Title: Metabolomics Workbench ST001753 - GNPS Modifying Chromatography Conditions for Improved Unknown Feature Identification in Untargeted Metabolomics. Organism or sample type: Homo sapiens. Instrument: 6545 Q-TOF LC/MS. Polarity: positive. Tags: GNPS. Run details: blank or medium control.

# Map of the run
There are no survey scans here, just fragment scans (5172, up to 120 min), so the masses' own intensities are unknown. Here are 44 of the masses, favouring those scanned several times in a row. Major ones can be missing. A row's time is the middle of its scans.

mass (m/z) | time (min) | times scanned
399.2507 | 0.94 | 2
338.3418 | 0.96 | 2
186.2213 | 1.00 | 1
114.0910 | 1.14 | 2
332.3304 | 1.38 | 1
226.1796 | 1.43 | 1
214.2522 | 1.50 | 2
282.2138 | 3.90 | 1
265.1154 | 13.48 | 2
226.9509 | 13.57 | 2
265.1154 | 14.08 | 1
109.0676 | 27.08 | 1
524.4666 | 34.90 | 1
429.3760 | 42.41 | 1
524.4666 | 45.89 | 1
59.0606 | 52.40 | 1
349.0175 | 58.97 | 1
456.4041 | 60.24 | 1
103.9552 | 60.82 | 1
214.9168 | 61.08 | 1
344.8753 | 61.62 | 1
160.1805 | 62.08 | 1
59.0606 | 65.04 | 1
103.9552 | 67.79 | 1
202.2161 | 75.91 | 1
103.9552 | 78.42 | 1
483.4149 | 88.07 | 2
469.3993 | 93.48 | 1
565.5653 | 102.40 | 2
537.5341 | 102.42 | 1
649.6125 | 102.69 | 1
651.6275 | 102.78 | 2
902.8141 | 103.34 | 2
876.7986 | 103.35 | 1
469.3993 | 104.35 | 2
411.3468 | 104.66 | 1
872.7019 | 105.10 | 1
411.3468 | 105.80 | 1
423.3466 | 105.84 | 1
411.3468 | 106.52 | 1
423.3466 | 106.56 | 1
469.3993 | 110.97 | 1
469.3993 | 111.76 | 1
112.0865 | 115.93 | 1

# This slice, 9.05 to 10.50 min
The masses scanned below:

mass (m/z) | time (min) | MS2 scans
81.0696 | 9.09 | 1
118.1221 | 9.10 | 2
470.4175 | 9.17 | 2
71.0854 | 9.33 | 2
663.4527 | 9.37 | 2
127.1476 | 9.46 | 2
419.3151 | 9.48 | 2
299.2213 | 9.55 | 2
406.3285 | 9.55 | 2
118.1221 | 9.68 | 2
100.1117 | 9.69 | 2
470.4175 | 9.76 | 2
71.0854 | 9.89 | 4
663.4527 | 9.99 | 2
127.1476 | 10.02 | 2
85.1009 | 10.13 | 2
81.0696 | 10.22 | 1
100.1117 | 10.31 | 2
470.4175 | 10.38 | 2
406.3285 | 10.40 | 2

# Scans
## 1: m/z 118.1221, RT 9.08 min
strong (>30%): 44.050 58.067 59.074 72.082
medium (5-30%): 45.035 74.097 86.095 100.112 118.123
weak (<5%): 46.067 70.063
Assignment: [M+H]+ of C6H15NO, probably N,N-Diethylethanolamine, CCN(CC)CCO. Likely class: Organonitrogen compounds.
Fragment ions:
  118.123 = C6H16NO+ (precursor)
  100.112 = C6H14N+
  74.097 = C4H12N+
  72.082 = C4H10N+
  44.050 = C2H6N+
Chance of each structure for C6H15NO [M+H]+:
  80% N,N-Diethylethanolamine, CCN(CC)CCO
  20% something else

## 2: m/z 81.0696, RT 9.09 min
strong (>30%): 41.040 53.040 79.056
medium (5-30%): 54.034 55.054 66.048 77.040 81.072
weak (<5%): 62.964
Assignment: Composition C6H9+; not identified further. May be an in-source fragment.

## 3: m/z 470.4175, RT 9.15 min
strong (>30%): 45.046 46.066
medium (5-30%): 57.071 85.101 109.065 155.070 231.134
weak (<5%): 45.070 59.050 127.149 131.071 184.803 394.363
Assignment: Small ions: 85.101 C6H13+, 46.066 C2H8N+. Formula: undetermined. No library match.

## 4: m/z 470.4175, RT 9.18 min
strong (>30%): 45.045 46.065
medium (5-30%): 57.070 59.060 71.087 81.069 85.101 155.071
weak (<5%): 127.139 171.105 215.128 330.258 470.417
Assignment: Small ions: 85.101 C6H13+, 81.069 C6H9+, 71.087 C5H11+, 59.060 C2H7N2+, 57.070 C4H9+, 46.065 C2H8N+. Formula: undetermined. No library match.

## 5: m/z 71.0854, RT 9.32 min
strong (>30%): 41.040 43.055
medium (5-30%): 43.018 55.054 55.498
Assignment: Ion formula probably C5H11+. May be an in-source fragment.

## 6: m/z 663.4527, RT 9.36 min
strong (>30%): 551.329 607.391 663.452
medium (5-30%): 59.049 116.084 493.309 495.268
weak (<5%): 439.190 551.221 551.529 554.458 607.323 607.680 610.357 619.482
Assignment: [M+H]+ of C42H63O4P, probably Tris(2,4-di-tert-butylphenyl)phosphate, CC(C)(C)c1ccc(OP(=O)(Oc2ccc(C(C)(C)C)cc2C(C)(C)C)Oc2ccc(C(C)(C)C)cc2C(C)(C)C)c(C(C)(C)C)c1.
Fragment ions:
  663.452 = C42H64O4P+ (precursor)
  607.391 = C38H56O4P+
  551.329 = C34H48O4P+
  495.268 = C30H40O4P+
  59.049 = C3H7O+
Chance of each structure for C42H63O4P [M+H]+:
  75% Tris(2,4-di-tert-butylphenyl)phosphate, CC(C)(C)c1ccc(OP(=O)(Oc2ccc(C(C)(C)C)cc2C(C)(C)C)Oc2ccc(C(C)(C)C)cc2C(C)(C)C)c(C(C)(C)C)c1
  25% something else

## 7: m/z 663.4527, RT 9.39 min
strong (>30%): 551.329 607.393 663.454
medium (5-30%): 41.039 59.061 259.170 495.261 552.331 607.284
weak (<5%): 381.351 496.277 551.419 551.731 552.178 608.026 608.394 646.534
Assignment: [M+H]+ of C42H63O4P, probably Tris(2,4-di-tert-butylphenyl)phosphate, CC(C)(C)c1ccc(OP(=O)(Oc2ccc(C(C)(C)C)cc2C(C)(C)C)Oc2ccc(C(C)(C)C)cc2C(C)(C)C)c(C(C)(C)C)c1. Likely class: Organic phosphoric acids and derivatives.
Fragment ions:
  663.454 = C42H64O4P+ (precursor)
  607.393 = C38H56O4P+
  551.329 = C34H48O4P+
  41.039 = C3H5+
Chance of each structure for C42H63O4P [M+H]+:
  76% Tris(2,4-di-tert-butylphenyl)phosphate, CC(C)(C)c1ccc(OP(=O)(Oc2ccc(C(C)(C)C)cc2C(C)(C)C)Oc2ccc(C(C)(C)C)cc2C(C)(C)C)c(C(C)(C)C)c1
  24% something else

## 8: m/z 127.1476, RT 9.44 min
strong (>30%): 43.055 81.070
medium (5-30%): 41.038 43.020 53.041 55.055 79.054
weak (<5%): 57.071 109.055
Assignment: Composition C9H19+; not identified further. Much of the strong signal is not assigned to this ion.

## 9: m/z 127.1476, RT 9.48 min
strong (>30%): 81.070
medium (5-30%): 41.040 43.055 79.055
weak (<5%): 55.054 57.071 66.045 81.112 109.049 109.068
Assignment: Composition C9H19+; not identified further. Much of the strong signal is not assigned to this ion.

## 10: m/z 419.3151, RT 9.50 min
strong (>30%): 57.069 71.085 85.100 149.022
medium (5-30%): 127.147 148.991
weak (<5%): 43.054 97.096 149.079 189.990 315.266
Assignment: Small ions: 127.147 C9H19+, 85.100 C6H13+, 71.085 C5H11+, 57.069 C4H9+. Formula: undetermined. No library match.

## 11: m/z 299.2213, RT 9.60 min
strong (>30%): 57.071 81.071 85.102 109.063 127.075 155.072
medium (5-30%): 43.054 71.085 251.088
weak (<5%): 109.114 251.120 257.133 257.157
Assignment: Composition C17H31O4+; not identified further. This ion alone may not settle the call.

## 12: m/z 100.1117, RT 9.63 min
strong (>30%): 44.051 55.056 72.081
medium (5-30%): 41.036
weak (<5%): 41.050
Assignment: C6H14N+; most likely C6H13N as [M+H]+. No structure assigned.
Fragment ions:
  72.081 = C4H10N+
  44.051 = C2H6N+

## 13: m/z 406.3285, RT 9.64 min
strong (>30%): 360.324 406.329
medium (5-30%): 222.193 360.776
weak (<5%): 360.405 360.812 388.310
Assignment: Precursor loses CH2O2 to 360.324. Tentative formulas, best first: C25H44NO3+, score 0.61. Top candidate: [M+H]+ of C25H43NO3. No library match.

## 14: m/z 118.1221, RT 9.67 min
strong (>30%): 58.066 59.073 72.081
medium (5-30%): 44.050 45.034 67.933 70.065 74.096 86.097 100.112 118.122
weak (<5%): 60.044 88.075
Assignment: [M+H]+ of C6H15NO, probably N,N-Diethylethanolamine, CCN(CC)CCO. Likely class: Organonitrogen compounds.
Fragment ions:
  118.122 = C6H16NO+ (precursor)
  100.112 = C6H14N+
  86.097 = C5H12N+
  74.096 = C4H12N+
  72.081 = C4H10N+
  70.065 = C4H8N+
  60.044 = C2H6NO+
  58.066 = C3H8N+
  45.034 = C2H5O+
  44.050 = C2H6N+
Chance of each structure for C6H15NO [M+H]+:
  80% N,N-Diethylethanolamine, CCN(CC)CCO
  20% something else

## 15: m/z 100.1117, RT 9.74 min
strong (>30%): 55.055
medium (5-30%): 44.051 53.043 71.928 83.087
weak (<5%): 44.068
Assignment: Composition C6H14N+; not identified further. This scan alone may not settle the call.
Fragment ions:
  83.087 = C6H11+
  55.055 = C4H7+

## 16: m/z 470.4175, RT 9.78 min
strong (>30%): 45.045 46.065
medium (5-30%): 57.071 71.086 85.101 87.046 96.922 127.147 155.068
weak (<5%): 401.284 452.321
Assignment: Small ions: 85.101 C6H13+, 71.086 C5H11+, 57.071 C4H9+, 46.065 C2H8N+. Formula: undetermined. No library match.

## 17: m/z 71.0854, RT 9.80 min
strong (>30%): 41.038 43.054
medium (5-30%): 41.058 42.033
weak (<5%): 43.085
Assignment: Composition C5H11+; not identified further.
Fragment ions:
  43.054 = C3H7+
  41.038 = C3H5+

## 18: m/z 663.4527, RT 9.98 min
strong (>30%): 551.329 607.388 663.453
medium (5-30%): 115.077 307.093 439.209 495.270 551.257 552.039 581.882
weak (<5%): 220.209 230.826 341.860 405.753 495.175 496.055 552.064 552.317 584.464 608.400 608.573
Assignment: Ion formula probably C42H64O4P+. This spectrum alone may not be enough to confirm it.
Fragment ions:
  663.453 = C42H64O4P+ (precursor)
  607.388 = C38H56O4P+
  551.329 = C34H48O4P+
  495.270 = C30H40O4P+
Chance of each structure for C42H63O4P [M+H]+:
  48% Tris(2,4-di-tert-butylphenyl)phosphate, CC(C)(C)c1ccc(OP(=O)(Oc2ccc(C(C)(C)C)cc2C(C)(C)C)Oc2ccc(C(C)(C)C)cc2C(C)(C)C)c(C(C)(C)C)c1
  52% something else

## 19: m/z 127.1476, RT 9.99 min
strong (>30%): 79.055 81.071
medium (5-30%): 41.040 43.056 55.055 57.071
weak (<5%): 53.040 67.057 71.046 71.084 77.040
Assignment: Composition C9H19+; not identified further. Much of the strong signal is not assigned to this ion.

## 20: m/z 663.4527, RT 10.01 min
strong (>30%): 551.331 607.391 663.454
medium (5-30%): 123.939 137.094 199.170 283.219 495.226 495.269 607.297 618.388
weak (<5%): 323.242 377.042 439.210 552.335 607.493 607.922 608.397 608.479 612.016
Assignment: [M+H]+ of C42H63O4P, probably Tris(2,4-di-tert-butylphenyl)phosphate, CC(C)(C)c1ccc(OP(=O)(Oc2ccc(C(C)(C)C)cc2C(C)(C)C)Oc2ccc(C(C)(C)C)cc2C(C)(C)C)c(C(C)(C)C)c1. Likely class: Organic phosphoric acids and derivatives.
Fragment ions:
  663.454 = C42H64O4P+ (precursor)
  607.391 = C38H56O4P+
  551.331 = C34H48O4P+
  495.269 = C30H40O4P+
Chance of each structure for C42H63O4P [M+H]+:
  90% Tris(2,4-di-tert-butylphenyl)phosphate, CC(C)(C)c1ccc(OP(=O)(Oc2ccc(C(C)(C)C)cc2C(C)(C)C)Oc2ccc(C(C)(C)C)cc2C(C)(C)C)c(C(C)(C)C)c1
  10% something else

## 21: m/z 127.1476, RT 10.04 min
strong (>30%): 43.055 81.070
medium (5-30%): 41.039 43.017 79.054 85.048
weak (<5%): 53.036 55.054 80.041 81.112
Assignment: Composition C9H19+; not identified further. Much of the strong signal is not assigned to this ion.

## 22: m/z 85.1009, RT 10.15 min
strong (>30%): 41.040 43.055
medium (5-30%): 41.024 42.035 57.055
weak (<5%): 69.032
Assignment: Ion formula probably C6H13+. This spectrum alone may not be enough to confirm it.
Fragment ions:
  43.055 = C3H7+

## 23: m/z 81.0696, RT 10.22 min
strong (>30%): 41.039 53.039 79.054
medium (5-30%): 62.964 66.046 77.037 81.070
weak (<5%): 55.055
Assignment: Ion formula probably C6H9+. May be an in-source fragment.
Fragment ions:
  81.070 = C6H9+ (precursor)
  53.039 = C4H5+
  41.039 = C3H5+

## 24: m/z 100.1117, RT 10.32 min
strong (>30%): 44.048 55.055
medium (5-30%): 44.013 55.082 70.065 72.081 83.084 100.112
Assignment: C6H14N+; most likely C6H13N as [M+H]+. No structure assigned.
Fragment ions:
  100.112 = C6H14N+ (precursor)
  72.081 = C4H10N+
  70.065 = C4H8N+
  55.055 = C4H7+

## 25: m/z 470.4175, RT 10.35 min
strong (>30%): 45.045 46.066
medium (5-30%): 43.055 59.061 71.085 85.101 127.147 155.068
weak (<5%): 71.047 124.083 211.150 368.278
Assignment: Small ions: 85.101 C6H13+, 71.085 C5H11+, 59.061 C2H7N2+, 46.066 C2H8N+, 43.055 C3H7+. Formula: undetermined. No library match.

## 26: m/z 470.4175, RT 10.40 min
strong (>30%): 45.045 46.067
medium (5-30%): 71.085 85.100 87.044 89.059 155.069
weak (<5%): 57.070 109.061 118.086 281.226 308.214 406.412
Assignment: Small ions: 89.059 C4H9O2+, 87.044 C4H7O2+, 71.085 C5H11+. Formula: undetermined. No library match.

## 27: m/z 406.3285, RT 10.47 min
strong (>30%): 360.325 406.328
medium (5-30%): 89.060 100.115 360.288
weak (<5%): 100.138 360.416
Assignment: Precursor loses CH2O2 to 360.325. Tentative formulas, best first: C25H44NO3+, score 0.64. Top candidate: [M+H]+ of C25H43NO3. Assuming C25H44NO3+: assigned ions: 360.325 C24H42NO+, 360.288 C23H38NO2+. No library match.

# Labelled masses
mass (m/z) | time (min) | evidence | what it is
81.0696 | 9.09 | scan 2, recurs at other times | probably C6H9+ (perhaps background, or a peak's tail)
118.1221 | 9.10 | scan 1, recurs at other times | likely N,N-Diethylethanolamine, C6H15NO [M+H]+, usually a lab contaminant (perhaps background, or a peak's tail)
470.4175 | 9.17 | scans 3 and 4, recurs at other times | not assigned (perhaps background, or a peak's tail)
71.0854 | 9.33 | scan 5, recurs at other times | tentatively C5H11+ (perhaps background, or a peak's tail)
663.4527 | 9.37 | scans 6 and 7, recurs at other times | likely Tris(2,4-di-tert-butylphenyl)phosphate, C42H63O4P [M+H]+, usually a lab contaminant (perhaps background, or a peak's tail)
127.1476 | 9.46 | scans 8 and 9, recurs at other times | probably C9H19+ (the spectrum may be mixed) (perhaps background, or a peak's tail)
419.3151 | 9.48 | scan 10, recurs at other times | not assigned (perhaps background, or a peak's tail)
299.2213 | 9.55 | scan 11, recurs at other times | probably C17H31O4+ (perhaps background, or a peak's tail)
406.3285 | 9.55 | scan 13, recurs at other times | not assigned (perhaps background, or a peak's tail)
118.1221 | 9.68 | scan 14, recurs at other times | likely N,N-Diethylethanolamine, C6H15NO [M+H]+, usually a lab contaminant (perhaps background, or a peak's tail)
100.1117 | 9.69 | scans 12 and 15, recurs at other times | probably C6H13N [M+H]+ (perhaps background, or a peak's tail)
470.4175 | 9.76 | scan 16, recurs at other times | not assigned (perhaps background, or a peak's tail)
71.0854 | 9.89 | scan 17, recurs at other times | C5H11+ (perhaps background, or a peak's tail)
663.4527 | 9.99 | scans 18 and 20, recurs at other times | likely Tris(2,4-di-tert-butylphenyl)phosphate, C42H63O4P [M+H]+, usually a lab contaminant (perhaps background, or a peak's tail)
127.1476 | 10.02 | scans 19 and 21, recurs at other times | probably C9H19+ (the spectrum may be mixed) (perhaps background, or a peak's tail)
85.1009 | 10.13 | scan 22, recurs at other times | tentatively C6H13+ (perhaps background, or a peak's tail)
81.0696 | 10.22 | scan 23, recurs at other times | tentatively C6H9+ (perhaps background, or a peak's tail)
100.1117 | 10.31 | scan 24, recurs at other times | probably C6H13N [M+H]+ (perhaps background, or a peak's tail)
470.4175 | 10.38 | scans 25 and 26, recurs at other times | not assigned (perhaps background, or a peak's tail)
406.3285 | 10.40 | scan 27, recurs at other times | not assigned (perhaps background, or a peak's tail)